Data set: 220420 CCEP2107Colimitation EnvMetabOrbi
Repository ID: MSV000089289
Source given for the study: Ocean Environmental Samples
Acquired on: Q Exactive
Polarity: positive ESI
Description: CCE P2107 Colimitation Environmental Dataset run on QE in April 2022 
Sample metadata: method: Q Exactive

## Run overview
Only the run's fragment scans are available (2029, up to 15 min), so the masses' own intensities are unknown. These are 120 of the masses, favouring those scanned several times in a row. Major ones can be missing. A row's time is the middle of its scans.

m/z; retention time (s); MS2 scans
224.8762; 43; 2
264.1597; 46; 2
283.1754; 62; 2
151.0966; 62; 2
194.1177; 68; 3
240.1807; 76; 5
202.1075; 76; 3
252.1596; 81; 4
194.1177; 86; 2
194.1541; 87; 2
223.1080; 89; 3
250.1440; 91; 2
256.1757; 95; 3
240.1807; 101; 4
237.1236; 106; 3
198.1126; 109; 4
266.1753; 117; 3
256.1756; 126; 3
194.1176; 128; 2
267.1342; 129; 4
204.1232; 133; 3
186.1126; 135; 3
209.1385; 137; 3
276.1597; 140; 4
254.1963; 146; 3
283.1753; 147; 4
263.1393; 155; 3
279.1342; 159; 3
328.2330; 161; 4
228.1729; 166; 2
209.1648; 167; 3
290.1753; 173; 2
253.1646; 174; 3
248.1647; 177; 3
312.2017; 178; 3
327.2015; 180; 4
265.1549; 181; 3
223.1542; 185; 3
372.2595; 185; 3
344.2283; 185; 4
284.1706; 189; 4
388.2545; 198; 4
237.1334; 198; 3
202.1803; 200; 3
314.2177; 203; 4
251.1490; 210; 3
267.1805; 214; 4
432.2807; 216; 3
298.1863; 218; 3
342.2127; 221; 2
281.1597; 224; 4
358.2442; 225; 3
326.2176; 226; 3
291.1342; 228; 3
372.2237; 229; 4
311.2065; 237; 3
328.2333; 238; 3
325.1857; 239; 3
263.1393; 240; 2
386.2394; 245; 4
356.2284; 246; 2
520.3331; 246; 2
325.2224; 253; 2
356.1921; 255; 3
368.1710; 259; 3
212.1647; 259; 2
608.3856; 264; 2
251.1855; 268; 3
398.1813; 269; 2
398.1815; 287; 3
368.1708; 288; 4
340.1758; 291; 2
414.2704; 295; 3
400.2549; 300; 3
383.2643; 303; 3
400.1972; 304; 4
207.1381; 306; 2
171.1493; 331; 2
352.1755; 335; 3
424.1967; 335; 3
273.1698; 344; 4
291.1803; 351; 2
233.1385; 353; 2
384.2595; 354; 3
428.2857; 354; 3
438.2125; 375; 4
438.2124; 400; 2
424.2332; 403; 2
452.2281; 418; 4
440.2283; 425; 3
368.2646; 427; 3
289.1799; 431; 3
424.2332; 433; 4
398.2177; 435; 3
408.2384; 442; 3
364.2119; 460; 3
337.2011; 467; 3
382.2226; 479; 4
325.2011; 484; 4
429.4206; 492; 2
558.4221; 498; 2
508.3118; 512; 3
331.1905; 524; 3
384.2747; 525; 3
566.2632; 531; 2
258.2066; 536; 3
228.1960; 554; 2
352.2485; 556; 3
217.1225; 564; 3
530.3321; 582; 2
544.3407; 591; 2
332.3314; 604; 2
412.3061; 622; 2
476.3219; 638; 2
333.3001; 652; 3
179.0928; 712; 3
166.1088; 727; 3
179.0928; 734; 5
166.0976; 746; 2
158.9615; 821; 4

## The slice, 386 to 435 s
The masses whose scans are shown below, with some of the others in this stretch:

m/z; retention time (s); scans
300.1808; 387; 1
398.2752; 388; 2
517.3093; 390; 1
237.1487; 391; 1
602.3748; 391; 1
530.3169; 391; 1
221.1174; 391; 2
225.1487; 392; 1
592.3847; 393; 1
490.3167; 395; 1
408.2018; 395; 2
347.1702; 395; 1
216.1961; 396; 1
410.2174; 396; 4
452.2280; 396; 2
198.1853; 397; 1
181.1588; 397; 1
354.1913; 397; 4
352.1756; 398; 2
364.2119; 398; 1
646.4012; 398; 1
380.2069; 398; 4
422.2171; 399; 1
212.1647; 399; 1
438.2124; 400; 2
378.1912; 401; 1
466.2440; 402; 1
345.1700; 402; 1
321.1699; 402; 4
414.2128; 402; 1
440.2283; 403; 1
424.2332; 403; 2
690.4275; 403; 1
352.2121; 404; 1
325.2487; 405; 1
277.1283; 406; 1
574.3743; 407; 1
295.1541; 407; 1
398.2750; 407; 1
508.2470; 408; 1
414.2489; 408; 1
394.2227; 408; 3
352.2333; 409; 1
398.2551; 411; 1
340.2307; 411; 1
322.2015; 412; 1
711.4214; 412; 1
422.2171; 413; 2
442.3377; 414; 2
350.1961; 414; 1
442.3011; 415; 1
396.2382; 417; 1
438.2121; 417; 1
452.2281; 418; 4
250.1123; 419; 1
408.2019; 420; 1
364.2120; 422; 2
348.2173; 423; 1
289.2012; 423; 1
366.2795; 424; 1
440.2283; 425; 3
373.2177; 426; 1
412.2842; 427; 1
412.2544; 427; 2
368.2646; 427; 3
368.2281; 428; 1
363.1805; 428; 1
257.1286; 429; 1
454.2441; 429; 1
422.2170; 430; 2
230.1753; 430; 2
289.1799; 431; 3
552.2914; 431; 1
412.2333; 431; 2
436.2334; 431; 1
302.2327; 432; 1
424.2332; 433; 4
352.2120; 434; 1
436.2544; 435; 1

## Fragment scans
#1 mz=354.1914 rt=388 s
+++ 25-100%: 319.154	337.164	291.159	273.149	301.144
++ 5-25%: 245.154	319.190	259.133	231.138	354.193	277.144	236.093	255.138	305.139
C18H28NO6+; most likely C18H24O6 as [M+NH4]+. No structure assigned. Confidence 0.98.
Assigned peaks: 231.138 C15H19O2+ loss of C3H9NO4; 245.154 C16H21O2+ loss of C2H7NO4; 255.138 C17H19O2+; 259.133 C16H19O3+; 273.149 C17H21O3+; 277.144 C16H21O4+ loss of C2H7NO2; 291.159 C17H23O4+ loss of CH5NO2; 301.144 C18H21O4+ loss of 2 H2O + NH3; 305.139 C17H21O5+; 319.154 C18H23O5+ loss of H2O + NH3; 337.164 C18H25O6+ loss of NH3; 354.193 C18H28NO6+ (precursor)

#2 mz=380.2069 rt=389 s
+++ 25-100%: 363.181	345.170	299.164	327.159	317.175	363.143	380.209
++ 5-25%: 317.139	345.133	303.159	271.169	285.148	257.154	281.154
C20H30NO6+; most likely C20H26O6 as [M+NH4]+. No structure assigned. Confidence 0.98.
Assigned peaks: 257.154 C17H21O2+ loss of C3H9NO4; 271.169 C18H23O2+ loss of C2H7NO4; 281.154 C19H21O2+; 285.148 C18H21O3+; 299.164 C19H23O3+; 303.159 C18H23O4+ loss of C2H7NO2; 317.139 C18H21O5+; 317.175 C19H25O4+ loss of CH5NO2; 327.159 C20H23O4+ loss of 2 H2O + NH3; 345.170 C20H25O5+ loss of H2O + NH3; 363.181 C20H27O6+ loss of NH3; 380.209 C20H30NO6+ (precursor)

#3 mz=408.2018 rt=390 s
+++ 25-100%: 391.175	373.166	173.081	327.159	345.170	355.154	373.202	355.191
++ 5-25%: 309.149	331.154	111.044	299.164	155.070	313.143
Best ion formula, uncertain: C21H30NO7+. Confidence 0.89.
Assigned peaks: 111.044 C6H7O2+; 155.070 C8H11O3+; 173.081 C8H13O4+; 299.164 C19H23O3+ loss of C2H7NO4; 309.149 C20H21O3+; 313.143 C19H21O4+; 327.159 C20H23O4+; 331.154 C19H23O5+ loss of C2H7NO2; 345.170 C20H25O5+ loss of CH5NO2; 355.154 C21H23O5+ loss of 2 H2O + NH3; 373.166 C21H25O6+ loss of H2O + NH3; 391.175 C21H27O7+ loss of NH3

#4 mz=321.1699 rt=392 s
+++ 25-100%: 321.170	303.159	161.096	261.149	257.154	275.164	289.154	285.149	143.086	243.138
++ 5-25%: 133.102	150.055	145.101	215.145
The ion is C18H25O5+. Confidence 1.00.
Assigned peaks: 133.102 C10H13+ loss of C8H12O5; 143.086 C11H11+ loss of C7H14O5; 145.101 C11H13+ loss of C7H12O5; 161.096 C11H13O+ loss of C7H12O4; 243.138 C16H19O2+ loss of C2H6O3; 257.154 C17H21O2+ loss of CH2O2 + H2O; 261.149 C16H21O3+ loss of C2H4O2; 275.164 C17H23O3+ loss of CH2O2; 285.149 C18H21O3+ loss of 2 H2O; 303.159 C18H23O4+ loss of H2O; 321.170 C18H25O5+ (precursor)

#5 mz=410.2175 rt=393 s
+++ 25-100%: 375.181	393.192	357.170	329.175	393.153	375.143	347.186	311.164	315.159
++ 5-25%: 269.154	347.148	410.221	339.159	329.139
C21H32NO7+; most likely C21H28O7 as [M+NH4]+. No structure assigned. Confidence 0.97.
Assigned peaks: 269.154 C18H21O2+; 311.164 C20H23O3+; 315.159 C19H23O4+; 329.139 C19H21O5+; 329.175 C20H25O4+; 339.159 C21H23O4+; 347.148 C19H23O6+; 347.186 C20H27O5+ loss of CH5NO2; 357.170 C21H25O5+ loss of 2 H2O + NH3; 375.181 C21H27O6+ loss of H2O + NH3; 393.192 C21H29O7+ loss of NH3; 410.221 C21H32NO7+ (precursor)

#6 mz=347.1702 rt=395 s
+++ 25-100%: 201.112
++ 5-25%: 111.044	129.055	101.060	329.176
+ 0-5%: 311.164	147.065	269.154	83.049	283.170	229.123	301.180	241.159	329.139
C16H27O8+; most likely C16H26O8 as [M+H]+. No structure assigned. Confidence 0.90.
Assigned peaks: 101.060 C5H9O2+; 111.044 C6H7O2+; 129.055 C6H9O3+; 147.065 C6H11O4+; 201.112 C10H17O4+ loss of C6H10O4

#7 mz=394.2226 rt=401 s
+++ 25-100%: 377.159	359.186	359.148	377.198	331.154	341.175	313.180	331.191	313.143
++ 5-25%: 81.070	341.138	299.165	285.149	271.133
C21H32NO6+; most likely C21H28O6 as [M+NH4]+. No structure assigned. Confidence 0.96.
Assigned peaks: 81.070 C6H9+; 285.149 C18H21O3+; 299.165 C19H23O3+; 313.143 C19H21O4+; 313.180 C20H25O3+; 331.154 C19H23O5+; 331.191 C20H27O4+ loss of CH5NO2; 341.175 C21H25O4+ loss of 2 H2O + NH3; 359.186 C21H27O5+ loss of H2O + NH3

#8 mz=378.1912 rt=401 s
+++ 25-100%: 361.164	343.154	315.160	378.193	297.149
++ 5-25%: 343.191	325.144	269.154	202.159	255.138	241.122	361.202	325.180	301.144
C20H28NO6+; most likely C20H24O6 as [M+NH4]+. No structure assigned. Confidence 0.97.
Assigned peaks: 202.159 C14H20N+ loss of C6H8O6; 241.122 C16H17O2+ loss of C4H11NO4; 255.138 C17H19O2+ loss of C3H9NO4; 269.154 C18H21O2+ loss of C2H7NO4; 297.149 C19H21O3+; 301.144 C18H21O4+ loss of C2H7NO2; 315.160 C19H23O4+ loss of CH5NO2; 325.144 C20H21O4+ loss of 2 H2O + NH3; 343.154 C20H23O5+ loss of H2O + NH3; 361.164 C20H25O6+ loss of NH3; 378.193 C20H28NO6+ (precursor)

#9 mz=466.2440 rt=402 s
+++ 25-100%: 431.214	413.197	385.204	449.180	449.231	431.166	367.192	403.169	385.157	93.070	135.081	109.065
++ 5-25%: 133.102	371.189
C24H36NO8+; most likely C24H32O8 as [M+NH4]+. No structure assigned. Confidence 0.94.
Assigned peaks: 93.070 C7H9+; 109.065 C7H9O+; 133.102 C10H13+; 135.081 C9H11O+; 413.197 C24H29O6+ loss of 2 H2O + NH3

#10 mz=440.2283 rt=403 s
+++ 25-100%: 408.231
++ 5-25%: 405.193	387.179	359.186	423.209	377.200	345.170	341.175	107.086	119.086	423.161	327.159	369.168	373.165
C22H34NO8+; most likely C22H30O8 as [M+NH4]+. No structure assigned. Much of the strong signal is not assigned to this ion.

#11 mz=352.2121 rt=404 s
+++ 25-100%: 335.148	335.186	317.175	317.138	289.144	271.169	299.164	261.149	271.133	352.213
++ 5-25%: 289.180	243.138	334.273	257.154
C19H30NO5+; most likely C19H26O5 as [M+NH4]+. No structure assigned. Confidence 0.96.
Assigned peaks: 243.138 C16H19O2+; 257.154 C17H21O2+; 261.149 C16H21O3+ loss of C3H9NO2; 271.133 C17H19O3+; 271.169 C18H23O2+; 289.144 C17H21O4+; 289.180 C18H25O3+ loss of CH5NO2; 299.164 C19H23O3+ loss of 2 H2O + NH3; 317.175 C19H25O4+ loss of H2O + NH3; 335.186 C19H27O5+ loss of NH3; 352.213 C19H30NO5+ (precursor)

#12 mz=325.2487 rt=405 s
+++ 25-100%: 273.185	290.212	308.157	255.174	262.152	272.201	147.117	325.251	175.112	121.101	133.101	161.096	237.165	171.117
Best ion formula, uncertain: C18H33N2O3+. The call may need more than this one scan. Confidence 0.66.
Assigned peaks: 121.101 C9H13+; 133.101 C10H13+ loss of C8H20N2O3; 147.117 C11H15+ loss of C7H18N2O3; 161.096 C11H13O+; 171.117 C13H15+; 175.112 C12H15O+; 272.201 C18H26NO+ loss of 2 H2O + NH3; 290.212 C18H28NO2+ loss of H2O + NH3; 325.251 C18H33N2O3+ (precursor)

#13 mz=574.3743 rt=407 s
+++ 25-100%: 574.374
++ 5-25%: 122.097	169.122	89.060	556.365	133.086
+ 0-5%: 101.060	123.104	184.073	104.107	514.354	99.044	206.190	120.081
Best ion formula, uncertain: C33H52NO7+. A better scan would help confirm this. Confidence 0.76.
Assigned peaks: 99.044 C5H7O2+; 101.060 C5H9O2+; 104.107 C5H14NO+; 120.081 C8H10N+; 122.097 C8H12N+; 169.122 C10H17O2+; 206.190 C14H24N+; 514.354 C31H48NO5+ loss of C2H4O2; 556.365 C33H50NO6+ loss of H2O; 574.374 C33H52NO7+ (precursor)

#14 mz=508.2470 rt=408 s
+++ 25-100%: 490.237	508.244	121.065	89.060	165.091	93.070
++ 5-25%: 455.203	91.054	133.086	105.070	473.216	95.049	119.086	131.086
Precursor loses H2O to 490.237. Low-mass fragments fit 165.091 C10H13O2+, 133.086 C6H13O3+, 131.086 C10H11+, 121.065 C8H9O+, 119.086 C9H11+, 105.070 C8H9+, 95.049 C6H7O+, 93.070 C7H9+, 91.054 C7H7+, 89.060 C4H9O2+. Commonly read as 133.086 (polyethylene glycol unit), 91.054 (benzyl or tropylium), 89.060 (polyethylene glycol unit), though other structures fit. Formula candidates: C25H38N3O6S+ 0.08.

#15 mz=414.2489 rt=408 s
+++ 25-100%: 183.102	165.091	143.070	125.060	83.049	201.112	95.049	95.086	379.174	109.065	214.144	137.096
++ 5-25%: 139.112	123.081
C21H36NO7+; most likely C21H35NO7 as [M+H]+. No structure assigned. Confidence 0.90.
Assigned peaks: 83.049 C5H7O+; 95.049 C6H7O+; 95.086 C7H11+; 109.065 C7H9O+; 123.081 C8H11O+; 125.060 C7H9O2+; 137.096 C9H13O+; 139.112 C9H15O+; 143.070 C7H11O3+; 165.091 C10H13O2+; 183.102 C10H15O3+; 201.112 C10H17O4+; 214.144 C11H20NO3+

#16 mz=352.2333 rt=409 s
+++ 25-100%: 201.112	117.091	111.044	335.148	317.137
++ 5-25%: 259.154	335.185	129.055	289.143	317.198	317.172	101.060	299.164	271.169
Best ion formula, uncertain: C16H34NO7+. The call may need more than this one scan. Much of the strong signal is not assigned to this ion.

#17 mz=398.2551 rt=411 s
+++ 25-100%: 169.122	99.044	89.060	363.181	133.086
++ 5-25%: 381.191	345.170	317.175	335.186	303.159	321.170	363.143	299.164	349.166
Low-mass fragments fit 169.122 C10H17O2+, 133.086 C6H13O3+, 99.044 C5H7O2+, 89.060 C4H9O2+. Commonly read as 133.086 (polyethylene glycol unit), 89.060 (polyethylene glycol unit), though other structures fit. Formula candidates: C21H36NO6+ 0.13.

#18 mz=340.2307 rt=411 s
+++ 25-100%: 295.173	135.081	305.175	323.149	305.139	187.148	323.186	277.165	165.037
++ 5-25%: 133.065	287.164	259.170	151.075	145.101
The ion is C19H34NO2S+. Confidence 0.91.
Assigned peaks: 133.065 C9H9O+; 135.081 C9H11O+; 145.101 C11H13+; 151.075 C9H11O2+ loss of C10H23NS; 165.037 C9H9OS+; 187.148 C14H19+; 295.173 C17H27O2S+ loss of C2H7N

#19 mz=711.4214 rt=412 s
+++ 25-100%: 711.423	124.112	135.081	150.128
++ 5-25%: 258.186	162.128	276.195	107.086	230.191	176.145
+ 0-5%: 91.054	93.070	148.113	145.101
Low-mass fragments fit 162.128 C11H16N+, 150.128 C10H16N+, 135.081 C9H11O+, 124.112 C8H14N+, 107.086 C8H11+, 93.070 C7H9+, 91.054 C7H7+.

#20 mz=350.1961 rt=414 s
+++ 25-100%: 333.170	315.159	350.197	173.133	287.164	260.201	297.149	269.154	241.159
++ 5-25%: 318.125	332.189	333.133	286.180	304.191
The ion is C19H28NO5+. Confidence 0.99.
Assigned peaks: 173.133 C13H17+ loss of C6H11NO5; 241.159 C17H21O+ loss of C2H7NO4; 260.201 C17H26NO+ loss of C2H2O4; 269.154 C18H21O2+; 286.180 C18H24NO2+ loss of CH2O2 + H2O; 287.164 C18H23O3+ loss of CH5NO2; 297.149 C19H21O3+ loss of 2 H2O + NH3; 304.191 C18H26NO3+ loss of CH2O2; 315.159 C19H23O4+ loss of H2O + NH3; 333.170 C19H25O5+ loss of NH3; 350.197 C19H28NO5+ (precursor)

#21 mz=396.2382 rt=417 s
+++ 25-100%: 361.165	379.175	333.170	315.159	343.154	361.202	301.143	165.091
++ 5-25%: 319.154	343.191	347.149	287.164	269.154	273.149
C21H34NO6+; most likely C21H30O6 as [M+NH4]+. No structure assigned. Confidence 0.95.
Assigned peaks: 165.091 C10H13O2+; 269.154 C18H21O2+; 287.164 C18H23O3+; 301.143 C18H21O4+; 315.159 C19H23O4+; 319.154 C18H23O5+; 333.170 C19H25O5+; 343.191 C21H27O4+ loss of 2 H2O + NH3; 361.202 C21H29O5+ loss of H2O + NH3

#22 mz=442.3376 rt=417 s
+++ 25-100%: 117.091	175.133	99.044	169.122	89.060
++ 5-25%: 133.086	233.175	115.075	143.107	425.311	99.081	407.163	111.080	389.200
[M+NH4]+ of C21H44O8; a weak lead is PPG (7), CC(O)COC(C)COC(C)COC(C)COC(C)COC(C)COC(C)CO or something close to it. Confidence 0.55.
Assigned peaks: 89.060 C4H9O2+; 99.044 C5H7O2+; 99.081 C6H11O+; 111.080 C7H11O+; 115.075 C6H11O2+; 117.091 C6H13O2+; 133.086 C6H13O3+; 143.107 C8H15O2+; 169.122 C10H17O2+; 175.133 C9H19O3+; 233.175 C12H25O4+; 425.311 C21H45O8+ loss of NH3
Chance of each structure for C21H44O8 [M+NH4]+: PPG (7), CC(O)COC(C)COC(C)COC(C)COC(C)COC(C)COC(C)CO 0.08; OCCCOCCCOCCCOCCCOCCCOCCCOCCCO 0.03; other 0.89

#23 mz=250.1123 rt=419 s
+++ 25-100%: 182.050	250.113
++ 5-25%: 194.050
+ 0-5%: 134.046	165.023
Tentatively N-(3-methylbut-2-enyl)-2-methylsulfanyl-7H-purin-6-amine, CSc1nc(NCC=C(C)C)c2[nH]cnc2n1 (C11H15N5S, [M+H]+). Confidence 0.61.
Assigned peaks: 182.050 C6H8N5S+ loss of C5H8; 194.050 C7H8N5S+ loss of C4H8; 250.113 C11H16N5S+ (precursor)
Chance of each structure for C11H15N5S [M+H]+: N-(3-methylbut-2-enyl)-2-methylsulfanyl-7H-purin-6-amine, CSc1nc(NCC=C(C)C)c2[nH]cnc2n1 0.61; other 0.39

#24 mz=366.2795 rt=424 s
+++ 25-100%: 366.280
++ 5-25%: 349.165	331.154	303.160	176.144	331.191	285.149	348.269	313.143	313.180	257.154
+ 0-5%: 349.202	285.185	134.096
Precursor loses H2O to 348.269. Low-mass fragments fit 134.096 C9H12N+.

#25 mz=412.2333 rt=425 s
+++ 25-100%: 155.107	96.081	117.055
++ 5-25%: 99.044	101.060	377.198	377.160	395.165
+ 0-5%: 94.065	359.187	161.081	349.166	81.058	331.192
Best ion formula, uncertain: C21H34NO7+. Confidence 0.81.
Assigned peaks: 99.044 C5H7O2+; 101.060 C5H9O2+; 117.055 C5H9O3+; 155.107 C9H15O2+

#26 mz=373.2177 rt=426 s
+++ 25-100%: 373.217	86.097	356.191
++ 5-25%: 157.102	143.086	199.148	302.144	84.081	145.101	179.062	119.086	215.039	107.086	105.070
Precursor loses NH3 to 356.191. Low-mass fragments fit 157.102 C12H13+, 145.101 C11H13+, 143.086 C11H11+, 119.086 C9H11+, 107.086 C8H11+, 105.070 C8H9+, 86.097 C5H12N+, 84.081 C5H10N+. Commonly read as 86.097 (leucine or isoleucine immonium), though other structures fit.

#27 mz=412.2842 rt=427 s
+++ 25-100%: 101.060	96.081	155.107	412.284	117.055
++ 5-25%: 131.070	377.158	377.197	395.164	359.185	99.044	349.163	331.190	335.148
Low-mass fragments fit 155.107 C9H15O2+, 131.070 C6H11O3+, 117.055 C5H9O3+, 101.060 C5H9O2+, 99.044 C5H7O2+, 96.081 C6H10N+. Formula candidates: C26H38NO3+ 0.27.

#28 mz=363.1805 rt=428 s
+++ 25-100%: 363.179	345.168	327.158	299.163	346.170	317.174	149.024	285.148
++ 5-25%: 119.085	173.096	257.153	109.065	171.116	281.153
C20H27O6+; most likely C20H26O6 as [M+H]+. No structure assigned. Confidence 0.92.
Assigned peaks: 109.065 C7H9O+; 119.085 C9H11+; 149.024 C8H5O3+; 171.116 C13H15+ loss of C7H12O6; 173.096 C12H13O+ loss of C8H14O5; 257.153 C17H21O2+ loss of C3H6O4; 363.179 C20H27O6+ (precursor)

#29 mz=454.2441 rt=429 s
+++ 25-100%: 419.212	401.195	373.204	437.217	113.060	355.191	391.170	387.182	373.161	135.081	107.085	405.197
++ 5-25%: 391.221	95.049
The ion is C23H36NO8+. Confidence 1.00.
Assigned peaks: 95.049 C6H7O+; 107.085 C8H11+; 113.060 C6H9O2+; 135.081 C9H11O+; 355.191 C22H27O4+; 387.182 C22H27O6+; 401.195 C23H29O6+ loss of 2 H2O + NH3; 437.217 C23H33O8+ loss of NH3

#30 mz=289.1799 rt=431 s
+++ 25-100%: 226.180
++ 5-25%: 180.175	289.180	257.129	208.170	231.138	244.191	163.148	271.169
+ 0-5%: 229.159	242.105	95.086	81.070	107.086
Best ion formula, uncertain: C18H25O3+. Much of the strong signal is not assigned to this ion.

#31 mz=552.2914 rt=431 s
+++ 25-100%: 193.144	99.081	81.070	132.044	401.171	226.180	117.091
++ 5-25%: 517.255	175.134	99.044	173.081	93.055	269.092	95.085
Precursor loses H2O + NH3 to 517.255. Low-mass fragments fit 173.081 C8H13O4+, 117.091 C6H13O2+, 99.081 C6H11O+, 99.044 C5H7O2+, 95.085 C7H11+, 93.055 C3H9O3+, 81.070 C6H9+. Formula candidates: C27H42N3O9+ 0.30.

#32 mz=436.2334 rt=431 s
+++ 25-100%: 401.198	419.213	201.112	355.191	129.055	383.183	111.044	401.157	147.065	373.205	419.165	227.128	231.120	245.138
C23H34NO7+; most likely C23H30O7 as [M+NH4]+. No structure assigned. Confidence 0.92.
Assigned peaks: 111.044 C6H7O2+; 129.055 C6H9O3+; 147.065 C6H11O4+; 201.112 C10H17O4+; 227.128 C12H19O4+; 245.138 C12H21O5+ loss of C11H13NO2; 355.191 C22H27O4+

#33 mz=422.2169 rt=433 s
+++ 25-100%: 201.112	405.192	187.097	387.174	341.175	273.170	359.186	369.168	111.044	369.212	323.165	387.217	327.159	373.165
C22H32NO7+; most likely C22H28O7 as [M+NH4]+. No structure assigned. A better scan would help confirm this. Confidence 0.89.
Assigned peaks: 111.044 C6H7O2+; 187.097 C9H15O4+; 201.112 C10H17O4+; 273.170 C14H25O5+ loss of C8H7NO2; 323.165 C21H23O3+; 327.159 C20H23O4+; 341.175 C21H25O4+; 359.186 C21H27O5+ loss of CH5NO2; 373.165 C21H25O6+; 405.192 C22H29O7+ loss of NH3

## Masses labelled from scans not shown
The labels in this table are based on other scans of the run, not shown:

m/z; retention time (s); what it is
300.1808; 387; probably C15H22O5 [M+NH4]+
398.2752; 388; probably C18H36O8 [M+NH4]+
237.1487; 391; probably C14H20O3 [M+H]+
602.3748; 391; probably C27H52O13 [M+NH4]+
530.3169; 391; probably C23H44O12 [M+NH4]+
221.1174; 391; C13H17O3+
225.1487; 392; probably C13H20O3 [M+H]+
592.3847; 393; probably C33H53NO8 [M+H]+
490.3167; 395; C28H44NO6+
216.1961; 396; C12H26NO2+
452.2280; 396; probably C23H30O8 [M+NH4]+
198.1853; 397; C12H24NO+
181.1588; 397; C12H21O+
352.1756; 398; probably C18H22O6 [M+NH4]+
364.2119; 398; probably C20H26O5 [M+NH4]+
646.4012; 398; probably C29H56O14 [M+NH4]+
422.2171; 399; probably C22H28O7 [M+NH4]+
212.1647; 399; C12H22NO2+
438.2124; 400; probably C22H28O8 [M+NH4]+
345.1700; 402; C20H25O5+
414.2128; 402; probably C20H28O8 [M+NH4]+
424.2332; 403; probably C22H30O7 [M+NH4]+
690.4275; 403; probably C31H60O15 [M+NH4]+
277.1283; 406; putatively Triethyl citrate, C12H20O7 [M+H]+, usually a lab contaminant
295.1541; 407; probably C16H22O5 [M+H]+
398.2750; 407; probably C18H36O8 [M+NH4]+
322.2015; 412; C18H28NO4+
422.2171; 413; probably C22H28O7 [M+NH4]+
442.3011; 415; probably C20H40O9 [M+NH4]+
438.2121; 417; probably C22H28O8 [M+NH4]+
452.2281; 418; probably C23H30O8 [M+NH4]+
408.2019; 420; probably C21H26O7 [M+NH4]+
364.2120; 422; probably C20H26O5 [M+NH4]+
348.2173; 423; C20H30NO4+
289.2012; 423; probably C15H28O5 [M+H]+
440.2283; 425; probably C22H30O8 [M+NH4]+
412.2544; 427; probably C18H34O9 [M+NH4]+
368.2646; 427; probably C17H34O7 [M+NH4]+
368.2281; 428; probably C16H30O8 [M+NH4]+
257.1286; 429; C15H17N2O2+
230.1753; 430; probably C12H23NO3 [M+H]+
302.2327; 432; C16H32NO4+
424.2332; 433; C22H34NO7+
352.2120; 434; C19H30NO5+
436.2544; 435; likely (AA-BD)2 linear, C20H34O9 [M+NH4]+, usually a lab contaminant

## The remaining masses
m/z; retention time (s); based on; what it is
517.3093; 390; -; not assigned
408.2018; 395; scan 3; tentatively C21H30NO7+
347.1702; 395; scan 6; probably C16H26O8 [M+H]+
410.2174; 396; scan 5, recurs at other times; probably C21H28O7 [M+NH4]+ (perhaps background, or a peak's tail)
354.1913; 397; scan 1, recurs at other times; probably C18H24O6 [M+NH4]+ (perhaps background, or a peak's tail)
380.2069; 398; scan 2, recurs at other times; probably C20H26O6 [M+NH4]+ (perhaps background, or a peak's tail)
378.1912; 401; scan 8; probably C20H24O6 [M+NH4]+
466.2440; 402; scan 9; probably C24H32O8 [M+NH4]+
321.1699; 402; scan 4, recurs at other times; C18H25O5+ (perhaps background, or a peak's tail)
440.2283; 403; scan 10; probably C22H30O8 [M+NH4]+ (the spectrum may be mixed)
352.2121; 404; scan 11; probably C19H26O5 [M+NH4]+
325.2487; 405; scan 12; tentatively C18H33N2O3+
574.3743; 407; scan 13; tentatively C33H52NO7+
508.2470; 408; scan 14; not assigned
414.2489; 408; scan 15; probably C21H35NO7 [M+H]+
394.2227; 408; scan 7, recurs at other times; probably C21H28O6 [M+NH4]+ (perhaps background, or a peak's tail)
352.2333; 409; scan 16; tentatively C16H34NO7+ (the spectrum may be mixed)
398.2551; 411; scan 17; not assigned
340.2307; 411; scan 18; C19H34NO2S+
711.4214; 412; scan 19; not assigned
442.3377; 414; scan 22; tentatively PPG (7) or an isomer, C21H44O8 [M+NH4]+, usually a lab contaminant
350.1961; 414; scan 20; C19H28NO5+
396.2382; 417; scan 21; probably C21H30O6 [M+NH4]+
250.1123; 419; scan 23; tentatively N-(3-methylbut-2-enyl)-2-methylsulfanyl-7H-purin-6-amine, C11H15N5S [M+H]+
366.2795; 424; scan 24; not assigned
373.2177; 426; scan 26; not assigned
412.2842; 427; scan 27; not assigned
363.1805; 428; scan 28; probably C20H26O6 [M+H]+
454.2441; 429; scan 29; C23H36NO8+
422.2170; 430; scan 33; probably C22H28O7 [M+NH4]+
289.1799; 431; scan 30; tentatively C18H25O3+ (the spectrum may be mixed)
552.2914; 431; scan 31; not assigned
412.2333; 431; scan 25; tentatively C21H34NO7+
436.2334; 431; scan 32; probably C23H30O7 [M+NH4]+